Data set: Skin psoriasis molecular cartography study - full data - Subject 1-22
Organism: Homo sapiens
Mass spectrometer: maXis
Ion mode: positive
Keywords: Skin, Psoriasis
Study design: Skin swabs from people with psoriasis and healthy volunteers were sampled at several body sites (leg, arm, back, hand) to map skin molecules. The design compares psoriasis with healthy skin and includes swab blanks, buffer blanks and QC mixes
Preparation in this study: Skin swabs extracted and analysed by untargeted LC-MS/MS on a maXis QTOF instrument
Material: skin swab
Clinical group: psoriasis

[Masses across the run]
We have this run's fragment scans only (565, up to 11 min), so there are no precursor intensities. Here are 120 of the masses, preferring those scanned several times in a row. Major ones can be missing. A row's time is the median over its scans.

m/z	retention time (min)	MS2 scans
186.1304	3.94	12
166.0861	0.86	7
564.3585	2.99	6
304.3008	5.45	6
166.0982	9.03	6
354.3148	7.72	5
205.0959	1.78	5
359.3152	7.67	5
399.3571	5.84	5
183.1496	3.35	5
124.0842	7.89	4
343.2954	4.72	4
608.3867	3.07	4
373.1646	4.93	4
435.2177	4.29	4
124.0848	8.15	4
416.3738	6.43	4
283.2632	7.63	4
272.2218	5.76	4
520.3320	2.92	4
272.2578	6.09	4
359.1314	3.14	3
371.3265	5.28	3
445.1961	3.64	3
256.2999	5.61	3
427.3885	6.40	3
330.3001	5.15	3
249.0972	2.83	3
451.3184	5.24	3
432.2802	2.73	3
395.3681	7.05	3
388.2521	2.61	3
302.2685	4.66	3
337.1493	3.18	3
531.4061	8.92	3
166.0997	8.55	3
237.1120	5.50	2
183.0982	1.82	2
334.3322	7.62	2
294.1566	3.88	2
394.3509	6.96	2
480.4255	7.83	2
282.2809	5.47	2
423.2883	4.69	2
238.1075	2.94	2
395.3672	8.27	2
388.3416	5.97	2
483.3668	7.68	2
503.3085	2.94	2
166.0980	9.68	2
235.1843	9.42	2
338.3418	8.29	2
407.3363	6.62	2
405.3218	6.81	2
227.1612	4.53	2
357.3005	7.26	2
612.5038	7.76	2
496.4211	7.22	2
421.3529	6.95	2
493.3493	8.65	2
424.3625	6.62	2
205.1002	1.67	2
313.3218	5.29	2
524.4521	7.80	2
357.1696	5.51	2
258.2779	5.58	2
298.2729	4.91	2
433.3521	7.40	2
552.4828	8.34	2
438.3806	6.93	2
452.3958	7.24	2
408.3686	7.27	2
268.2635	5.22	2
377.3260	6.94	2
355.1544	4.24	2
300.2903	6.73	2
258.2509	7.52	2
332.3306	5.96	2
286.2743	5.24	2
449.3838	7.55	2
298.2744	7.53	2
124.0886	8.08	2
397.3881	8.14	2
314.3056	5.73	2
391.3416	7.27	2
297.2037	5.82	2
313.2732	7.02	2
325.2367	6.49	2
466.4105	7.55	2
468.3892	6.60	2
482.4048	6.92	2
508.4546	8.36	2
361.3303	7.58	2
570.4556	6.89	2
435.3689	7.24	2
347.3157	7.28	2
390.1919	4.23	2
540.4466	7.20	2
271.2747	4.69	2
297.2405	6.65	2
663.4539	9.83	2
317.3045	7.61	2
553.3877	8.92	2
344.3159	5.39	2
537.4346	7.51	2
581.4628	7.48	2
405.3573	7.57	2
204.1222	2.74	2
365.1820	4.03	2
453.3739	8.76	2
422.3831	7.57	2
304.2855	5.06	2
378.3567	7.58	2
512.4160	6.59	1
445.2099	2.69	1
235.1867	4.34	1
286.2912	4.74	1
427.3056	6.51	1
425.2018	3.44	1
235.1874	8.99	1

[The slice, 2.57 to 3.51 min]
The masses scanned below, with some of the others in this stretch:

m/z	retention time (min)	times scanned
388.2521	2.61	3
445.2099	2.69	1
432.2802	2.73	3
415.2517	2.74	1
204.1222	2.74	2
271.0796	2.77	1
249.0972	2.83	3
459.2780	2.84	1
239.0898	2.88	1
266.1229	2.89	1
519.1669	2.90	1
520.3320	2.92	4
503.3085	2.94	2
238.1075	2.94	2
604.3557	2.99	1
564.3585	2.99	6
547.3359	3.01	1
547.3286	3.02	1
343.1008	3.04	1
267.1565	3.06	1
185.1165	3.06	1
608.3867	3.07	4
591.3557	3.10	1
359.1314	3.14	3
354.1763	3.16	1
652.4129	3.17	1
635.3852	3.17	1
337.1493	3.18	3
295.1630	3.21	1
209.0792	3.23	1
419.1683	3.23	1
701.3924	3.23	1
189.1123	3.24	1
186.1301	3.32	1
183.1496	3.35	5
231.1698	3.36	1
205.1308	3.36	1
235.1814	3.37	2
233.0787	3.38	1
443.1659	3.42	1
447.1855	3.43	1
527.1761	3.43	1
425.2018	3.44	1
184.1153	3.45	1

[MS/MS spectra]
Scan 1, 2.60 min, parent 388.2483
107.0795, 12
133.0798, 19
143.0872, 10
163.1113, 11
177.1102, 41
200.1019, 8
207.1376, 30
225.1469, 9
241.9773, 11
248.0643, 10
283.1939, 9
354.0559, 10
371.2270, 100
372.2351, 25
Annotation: Ion formula probably C23H34NO4+.

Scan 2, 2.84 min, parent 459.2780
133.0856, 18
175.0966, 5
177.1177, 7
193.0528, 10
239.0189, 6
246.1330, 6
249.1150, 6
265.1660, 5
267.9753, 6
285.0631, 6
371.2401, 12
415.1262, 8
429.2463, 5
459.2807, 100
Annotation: The ion is C20H43O11+. This scan alone may not settle the call.

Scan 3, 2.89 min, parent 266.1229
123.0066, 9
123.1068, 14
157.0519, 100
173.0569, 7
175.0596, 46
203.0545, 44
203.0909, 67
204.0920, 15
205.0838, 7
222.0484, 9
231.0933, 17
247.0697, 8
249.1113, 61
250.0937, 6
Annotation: C10H20NO7+; most likely C10H16O7 as [M+NH4]+. No structure assigned. Much of the strong signal is not assigned to this ion.

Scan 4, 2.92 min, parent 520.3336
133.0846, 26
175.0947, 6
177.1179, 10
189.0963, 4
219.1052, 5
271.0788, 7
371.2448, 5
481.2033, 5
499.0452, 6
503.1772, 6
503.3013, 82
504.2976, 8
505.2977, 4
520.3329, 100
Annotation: The ion is C22H50NO12+. This scan alone may not settle the call.

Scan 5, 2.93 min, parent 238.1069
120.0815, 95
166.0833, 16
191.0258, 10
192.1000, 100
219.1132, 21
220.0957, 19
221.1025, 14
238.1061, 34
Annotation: The ion is C12H16NO4+. This scan alone may not settle the call.

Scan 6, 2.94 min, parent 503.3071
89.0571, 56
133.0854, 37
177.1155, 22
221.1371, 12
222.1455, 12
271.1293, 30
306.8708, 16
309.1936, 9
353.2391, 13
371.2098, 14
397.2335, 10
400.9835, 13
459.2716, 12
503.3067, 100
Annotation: The ion is C22H47O12+.

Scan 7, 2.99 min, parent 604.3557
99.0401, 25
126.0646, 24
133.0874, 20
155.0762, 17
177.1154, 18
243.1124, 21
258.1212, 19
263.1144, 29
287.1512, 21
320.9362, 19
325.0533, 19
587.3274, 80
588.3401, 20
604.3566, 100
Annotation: The ion is C26H54NO14+. This scan alone may not settle the call.

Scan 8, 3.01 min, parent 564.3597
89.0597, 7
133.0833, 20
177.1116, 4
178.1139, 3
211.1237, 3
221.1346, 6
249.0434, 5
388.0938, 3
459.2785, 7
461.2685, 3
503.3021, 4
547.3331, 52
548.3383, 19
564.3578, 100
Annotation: [M+NH4]+ of C24H50O13, probably dodecaethylene glycol, OCCOCCOCCOCCOCCOCCOCCOCCOCCOCCOCCOCCO. Class: Organooxygen compounds. This scan alone may not settle the call.
Assigned peaks: 564.3578 = C24H54NO13+ (precursor) | 547.3331 = C24H51O13+ loss of NH3 | 503.3021 = C22H47O12+ (*OCCOCCOCCOCCOCCOCCOCCOCCOCCOCCOCCO) | 459.2785 = C20H43O11+ (*OCCOCCOCCOCCOCCOCCOCCOCCOCCOCCO) | 177.1116 = C8H17O4+ (*CCOCCOCCOCCO) | 89.0597 = C4H9O2+ (*CCOCCO)
Structure candidates for C24H50O13 [M+NH4]+, most likely first: 0.80 dodecaethylene glycol, OCCOCCOCCOCCOCCOCCOCCOCCOCCOCCOCCOCCO | 0.20 other

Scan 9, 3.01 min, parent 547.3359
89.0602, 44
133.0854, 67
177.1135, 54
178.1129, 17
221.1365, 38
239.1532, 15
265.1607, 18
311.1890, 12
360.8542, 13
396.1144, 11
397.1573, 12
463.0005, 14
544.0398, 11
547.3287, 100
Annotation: Comes out with scan 8, and together they fit one molecule, C24H50O13, as [M+NH4]+ there and [M+H]+ here. The ion is then C24H51O13+.

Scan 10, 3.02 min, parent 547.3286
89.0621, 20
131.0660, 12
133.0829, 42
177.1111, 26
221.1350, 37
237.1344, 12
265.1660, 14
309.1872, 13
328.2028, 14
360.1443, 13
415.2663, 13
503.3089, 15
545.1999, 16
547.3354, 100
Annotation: Comes out with scan 8, and the two masses fit one molecule, C24H50O13, as [M+NH4]+ there and [M+H]+ here. That would make the ion C24H51O13+.

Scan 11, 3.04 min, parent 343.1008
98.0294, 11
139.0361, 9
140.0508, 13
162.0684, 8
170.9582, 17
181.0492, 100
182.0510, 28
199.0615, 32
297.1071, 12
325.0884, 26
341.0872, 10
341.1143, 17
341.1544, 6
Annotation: The ion is C15H19O9+. This scan alone may not settle the call.

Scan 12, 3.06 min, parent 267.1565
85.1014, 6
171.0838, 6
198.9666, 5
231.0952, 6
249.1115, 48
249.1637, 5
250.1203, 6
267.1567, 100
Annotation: Ion formula probably C15H23O4+. This scan alone may not settle the call.

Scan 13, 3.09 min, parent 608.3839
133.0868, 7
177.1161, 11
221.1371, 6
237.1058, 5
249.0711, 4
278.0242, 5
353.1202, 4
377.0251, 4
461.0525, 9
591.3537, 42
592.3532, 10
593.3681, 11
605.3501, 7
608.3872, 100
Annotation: The ion is C26H58NO14+. This scan alone may not settle the call.
Assigned peaks: 608.3872 = C26H58NO14+ (precursor) | 592.3532 = C25H54NO14+ loss of CH4 | 591.3537 = C26H55O14+ loss of NH3 | 221.1371 = C10H21O5+ | 133.0868 = C6H13O3+

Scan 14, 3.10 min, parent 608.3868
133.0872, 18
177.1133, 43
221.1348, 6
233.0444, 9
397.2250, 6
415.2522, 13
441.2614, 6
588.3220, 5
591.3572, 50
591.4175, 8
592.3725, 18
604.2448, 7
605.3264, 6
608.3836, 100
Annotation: [M+NH4]+ of C26H54O14, probably HO-PEG13-OH, OCCOCCOCCOCCOCCOCCOCCOCCOCCOCCOCCOCCOCCO.
Assigned peaks: 608.3836 = C26H58NO14+ (precursor) | 591.3572 = C26H55O14+ loss of NH3 | 415.2522 = C18H39O10+ (*OCCOCCOCCOCCOCCOCCOCCOCCOCCO) | 233.0444 = C12H9O5+ | 177.1133 = C8H17O4+ (*CCOCCOCCOCCO)
Structure candidates for C26H54O14 [M+NH4]+, most likely first: 0.88 HO-PEG13-OH, OCCOCCOCCOCCOCCOCCOCCOCCOCCOCCOCCOCCOCCO | 0.12 other

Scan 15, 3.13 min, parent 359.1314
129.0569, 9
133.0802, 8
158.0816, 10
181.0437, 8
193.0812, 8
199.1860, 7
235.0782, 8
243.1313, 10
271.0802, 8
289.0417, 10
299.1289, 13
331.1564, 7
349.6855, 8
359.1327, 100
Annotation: The ion is C14H24NaO9+. This ion alone may not settle the call.

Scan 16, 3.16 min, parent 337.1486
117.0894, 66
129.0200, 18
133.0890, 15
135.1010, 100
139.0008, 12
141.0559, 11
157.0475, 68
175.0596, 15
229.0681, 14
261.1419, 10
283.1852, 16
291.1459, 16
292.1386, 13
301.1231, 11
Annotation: Ion formula probably C14H25O9+. This ion alone may not settle the call. Much of the strong signal is not assigned to this ion.

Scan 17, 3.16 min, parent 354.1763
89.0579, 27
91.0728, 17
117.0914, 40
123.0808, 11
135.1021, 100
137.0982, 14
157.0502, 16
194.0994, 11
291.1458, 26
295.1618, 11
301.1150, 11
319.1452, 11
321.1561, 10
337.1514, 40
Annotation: C14H28NO9+; most likely C14H24O9 as [M+NH4]+. No structure assigned. This scan alone may not settle the call.
Assigned peaks: 337.1514 = C14H25O9+ loss of NH3 | 291.1458 = C13H23O7+ loss of CH5NO2 | 157.0502 = C7H9O4+ | 135.1021 = C6H15O3+ | 123.0808 = C8H11O+ | 117.0914 = C6H13O2+
Structure candidates for C14H24O9 [M+NH4]+, most likely first: 0.39 CCOCCOCCOC(=O)CC(O)(CC(=O)OCC)C(=O)O | 0.61 other

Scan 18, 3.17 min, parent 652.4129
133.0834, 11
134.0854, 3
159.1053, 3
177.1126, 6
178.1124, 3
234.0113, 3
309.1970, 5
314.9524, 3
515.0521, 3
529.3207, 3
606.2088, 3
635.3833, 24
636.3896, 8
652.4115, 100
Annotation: Ion formula probably C28H62NO15+. This scan alone may not settle the call.

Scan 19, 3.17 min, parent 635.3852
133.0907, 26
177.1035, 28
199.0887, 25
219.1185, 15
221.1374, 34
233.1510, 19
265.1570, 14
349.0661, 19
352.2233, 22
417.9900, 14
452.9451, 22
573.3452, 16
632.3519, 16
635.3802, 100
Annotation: Ion formula probably C28H59O15+. This scan alone may not settle the call.

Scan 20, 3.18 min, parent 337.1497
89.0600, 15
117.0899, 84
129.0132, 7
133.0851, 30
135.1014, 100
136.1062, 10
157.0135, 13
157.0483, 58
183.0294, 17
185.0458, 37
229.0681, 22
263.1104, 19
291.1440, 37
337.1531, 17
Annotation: Elutes with scan 17, and the two masses fit one molecule, C14H24O9, as [M+NH4]+ there and [M+H]+ here. [M+H]+ of C14H24O9, probably CCOCCOCCOC(=O)CC(O)(CC(=O)OCC)C(=O)O. Class: Carboxylic acids and derivatives.
Assigned peaks: 291.1440 = C13H23O7+ loss of CH2O2 | 263.1104 = C11H19O7+ (*CC(O)(CC(=O)OCCOCCOCC)C(=O)O) | 183.0294 = C8H7O5+ | 157.0483 = C7H9O4+ | 157.0135 = C6H5O5+ | 135.1014 = C6H15O3+ (*OCCOCCOCC) | 133.0851 = C6H13O3+ (*OCCOCCOCC) | 117.0899 = C6H13O2+ (*CCOCCOCC) | 89.0600 = C4H9O2+
Structure candidates for C14H24O9 [M+H]+, most likely first: 0.70 CCOCCOCCOC(=O)CC(O)(CC(=O)OCC)C(=O)O | 0.30 other

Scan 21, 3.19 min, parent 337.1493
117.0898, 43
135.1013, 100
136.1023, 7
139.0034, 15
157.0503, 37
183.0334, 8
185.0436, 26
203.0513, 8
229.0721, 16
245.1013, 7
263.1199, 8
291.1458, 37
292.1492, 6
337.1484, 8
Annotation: Comes out with scan 17, and together they fit one molecule, C14H24O9, as [M+NH4]+ there and [M+H]+ here. [M+H]+ of C14H24O9; best candidate, uncertain: CCOCCOCCOC(=O)CC(O)(CC(=O)OCC)C(=O)O.
Assigned peaks: 337.1484 = C14H25O9+ (precursor) | 291.1458 = C13H23O7+ loss of CH2O2 | 245.1013 = C11H17O6+ loss of C3H8O3 | 185.0436 = C8H9O5+ | 157.0503 = C7H9O4+ | 135.1013 = C6H15O3+ | 117.0898 = C6H13O2+
Structure candidates for C14H24O9 [M+H]+, most likely first: 0.69 CCOCCOCCOC(=O)CC(O)(CC(=O)OCC)C(=O)O | 0.31 other

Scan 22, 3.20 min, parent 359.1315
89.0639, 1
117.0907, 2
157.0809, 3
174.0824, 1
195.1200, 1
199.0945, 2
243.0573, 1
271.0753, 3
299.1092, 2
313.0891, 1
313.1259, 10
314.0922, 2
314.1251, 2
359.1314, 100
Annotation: Appears at about the same time as scan 20, and together they fit one molecule, C14H24O9, as [M+H]+ there and [M+Na]+ here. [M+Na]+ of C14H24O9; best candidate, uncertain: CCOCCOCCOC(=O)CC(O)(CC(=O)OCC)C(=O)O. Class: Carboxylic acids and derivatives. This ion alone may not settle the call.
Assigned peaks: 359.1314 = C14H24NaO9+ (precursor) | 313.1259 = C13H22NaO7+ loss of CH2O2 | 313.0891 = C12H18NaO8+ loss of C2H6O | 299.1092 = C12H20NaO7+ loss of C2H4O2 | 199.0945 = C8H16NaO4+ | 117.0907 = C6H13O2+

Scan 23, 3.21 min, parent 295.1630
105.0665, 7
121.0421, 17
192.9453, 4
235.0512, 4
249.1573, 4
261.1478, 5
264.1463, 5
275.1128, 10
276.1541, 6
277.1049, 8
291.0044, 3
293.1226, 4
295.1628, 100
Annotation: Ion formula probably C15H23N2O4+. This scan alone may not settle the call.

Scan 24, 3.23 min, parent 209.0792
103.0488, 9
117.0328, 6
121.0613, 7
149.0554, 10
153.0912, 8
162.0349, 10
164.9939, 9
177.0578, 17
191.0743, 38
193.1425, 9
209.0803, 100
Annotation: Ion formula probably C11H13O4+.

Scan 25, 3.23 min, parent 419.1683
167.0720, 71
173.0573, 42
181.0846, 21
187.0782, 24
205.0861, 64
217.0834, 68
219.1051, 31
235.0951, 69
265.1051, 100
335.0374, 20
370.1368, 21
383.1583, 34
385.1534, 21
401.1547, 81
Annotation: [M+H]+ of C22H26O8; best candidate, uncertain: syringaresinol, COc1cc(C2OCC3C(c4cc(OC)c(O)c(OC)c4)OCC23)cc(OC)c1O. Much of the strong signal is not assigned to this ion.

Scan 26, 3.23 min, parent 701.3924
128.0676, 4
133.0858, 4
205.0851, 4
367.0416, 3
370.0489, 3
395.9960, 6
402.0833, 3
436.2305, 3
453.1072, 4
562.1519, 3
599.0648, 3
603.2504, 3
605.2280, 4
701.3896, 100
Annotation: Ion formula probably C30H62NaO16+. This ion alone may not settle the call.

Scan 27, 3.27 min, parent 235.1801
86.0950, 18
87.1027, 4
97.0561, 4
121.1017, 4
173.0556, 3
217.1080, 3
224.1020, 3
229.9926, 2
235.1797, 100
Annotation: The ion is C14H23N2O+. This scan alone may not settle the call.

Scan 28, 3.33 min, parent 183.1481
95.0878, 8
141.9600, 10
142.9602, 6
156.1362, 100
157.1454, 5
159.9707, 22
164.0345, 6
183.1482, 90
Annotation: The ion is C10H19N2O+. This scan alone may not settle the call. Much of the strong signal is not assigned to this ion.

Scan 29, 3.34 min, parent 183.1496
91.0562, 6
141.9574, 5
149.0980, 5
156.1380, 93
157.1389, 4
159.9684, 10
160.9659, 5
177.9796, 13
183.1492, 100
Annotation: C10H19N2O+; most likely C10H18N2O as [M+H]+. No structure assigned. This scan alone may not settle the call.
Assigned peaks: 183.1492 = C10H19N2O+ (precursor) | 156.1380 = C9H18NO+ loss of HCN

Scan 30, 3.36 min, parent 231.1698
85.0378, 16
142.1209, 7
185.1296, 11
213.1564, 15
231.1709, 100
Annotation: Ion formula probably C11H23N2O3+. This spectrum alone may not be enough to confirm it.

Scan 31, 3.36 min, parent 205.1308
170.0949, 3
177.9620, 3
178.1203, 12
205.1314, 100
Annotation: Appears at about the same time as scan 29, and together they fit one molecule, C10H18N2O, as [M+H]+ there and [M+Na]+ here. So this ion is probably C10H18N2NaO+.
Assigned peaks: 205.1314 = C10H18N2NaO+ (precursor) | 178.1203 = C9H17NNaO+ loss of HCN

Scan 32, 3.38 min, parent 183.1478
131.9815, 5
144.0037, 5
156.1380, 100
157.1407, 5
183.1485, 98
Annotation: C10H19N2O+; most likely C10H18N2O as [M+H]+. No structure assigned. This scan alone may not settle the call.
Assigned peaks: 183.1485 = C10H19N2O+ (precursor) | 156.1380 = C9H18NO+ loss of HCN

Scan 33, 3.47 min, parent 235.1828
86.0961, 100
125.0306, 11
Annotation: Ion formula probably C14H23N2O+.
Assigned peaks: 86.0961 = C5H12N+

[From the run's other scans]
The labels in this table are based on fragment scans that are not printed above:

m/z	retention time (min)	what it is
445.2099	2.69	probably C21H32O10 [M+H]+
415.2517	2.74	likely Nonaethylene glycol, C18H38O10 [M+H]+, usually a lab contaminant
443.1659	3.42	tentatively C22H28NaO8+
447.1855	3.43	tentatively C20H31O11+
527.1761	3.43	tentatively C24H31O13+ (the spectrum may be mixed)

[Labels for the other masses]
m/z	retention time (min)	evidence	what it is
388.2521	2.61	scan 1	tentatively C23H34NO4+
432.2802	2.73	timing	probably [M+NH4]+ of the molecule that gives 415.2517 (likely Nonaethylene glycol), usually a lab contaminant
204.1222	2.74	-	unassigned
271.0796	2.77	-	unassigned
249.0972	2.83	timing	probably [M+H]+ of the molecule that gives 266.1229 (C10H16O7)
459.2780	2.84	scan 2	probably C20H43O11+
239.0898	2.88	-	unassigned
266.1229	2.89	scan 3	probably C10H16O7 [M+NH4]+ (the spectrum may be mixed)
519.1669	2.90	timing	probably [2M+Na]+ of the molecule that gives 266.1229 (C10H16O7)
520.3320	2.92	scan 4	probably C22H50NO12+
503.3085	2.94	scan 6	probably C22H47O12+
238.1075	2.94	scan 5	probably C12H16NO4+
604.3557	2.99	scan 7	probably C26H54NO14+
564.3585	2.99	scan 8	likely dodecaethylene glycol, C24H50O13 [M+NH4]+, usually a lab contaminant
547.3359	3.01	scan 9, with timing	probably [M+H]+ of the molecule that gives 564.3585 (likely dodecaethylene glycol), usually a lab contaminant
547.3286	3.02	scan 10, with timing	probably [M+H]+ of the molecule that gives 564.3585 (likely dodecaethylene glycol), usually a lab contaminant
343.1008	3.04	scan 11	probably C15H19O9+
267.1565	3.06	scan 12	tentatively C15H23O4+
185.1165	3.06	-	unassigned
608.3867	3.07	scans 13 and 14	likely HO-PEG13-OH, C26H54O14 [M+NH4]+, usually a lab contaminant
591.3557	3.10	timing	probably [M+H]+ of the molecule that gives 608.3867 (likely HO-PEG13-OH), usually a lab contaminant
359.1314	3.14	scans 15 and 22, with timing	probably [M+Na]+ of the molecule that gives 337.1493 (likely CCOCCOCCOC(=O)CC(O)(CC(=O)OCC)C(=O)O)
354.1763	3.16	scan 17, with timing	probably [M+NH4]+ of the molecule that gives 337.1493 (likely CCOCCOCCOC(=O)CC(O)(CC(=O)OCC)C(=O)O)
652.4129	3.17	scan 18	tentatively C28H62NO15+
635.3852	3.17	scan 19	tentatively C28H59O15+
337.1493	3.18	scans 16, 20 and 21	likely CCOCCOCCOC(=O)CC(O)(CC(=O)OCC)C(=O)O, C14H24O9 [M+H]+
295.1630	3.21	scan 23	tentatively C15H23N2O4+
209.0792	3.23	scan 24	tentatively C11H13O4+
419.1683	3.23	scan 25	tentatively syringaresinol, C22H26O8 [M+H]+ (the spectrum may be mixed)
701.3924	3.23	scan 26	tentatively C30H62NaO16+
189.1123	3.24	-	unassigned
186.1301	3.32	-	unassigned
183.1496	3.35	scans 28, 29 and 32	probably C10H18N2O [M+H]+
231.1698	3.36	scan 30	tentatively C11H23N2O3+
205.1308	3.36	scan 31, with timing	probably [M+Na]+ of the molecule that gives 183.1496 (C10H18N2O)
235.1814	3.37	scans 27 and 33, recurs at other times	probably C14H23N2O+ (perhaps background, or a peak's tail)
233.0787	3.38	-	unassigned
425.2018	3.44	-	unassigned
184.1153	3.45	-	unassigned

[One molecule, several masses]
- At 2.74 min, 2 masses probably come from one molecule, likely Nonaethylene glycol (C18H38O10), usually a lab contaminant: 415.2517 [M+H]+ and 432.2802 [M+NH4]+.
- At 2.89 min, 3 masses probably come from one molecule, C10H16O7: 266.1229 [M+NH4]+, 249.0972 [M+H]+ and 519.1669 [2M+Na]+.
- At 2.99 min, 3 masses probably come from one molecule, likely dodecaethylene glycol (C24H50O13), usually a lab contaminant: 564.3585 [M+NH4]+, 547.3286 [M+H]+ and 547.3359 [M+H]+.
- At 3.07 min, 2 masses probably come from one molecule, likely HO-PEG13-OH (C26H54O14), usually a lab contaminant: 608.3867 [M+NH4]+ and 591.3557 [M+H]+.
- At 3.18 min, 3 masses probably come from one molecule, likely CCOCCOCCOC(=O)CC(O)(CC(=O)OCC)C(=O)O (C14H24O9): 337.1493 [M+H]+, 359.1314 [M+Na]+ and 354.1763 [M+NH4]+.
- At 3.35 min, 2 masses probably come from one molecule, C10H18N2O: 183.1496 [M+H]+ and 205.1308 [M+Na]+.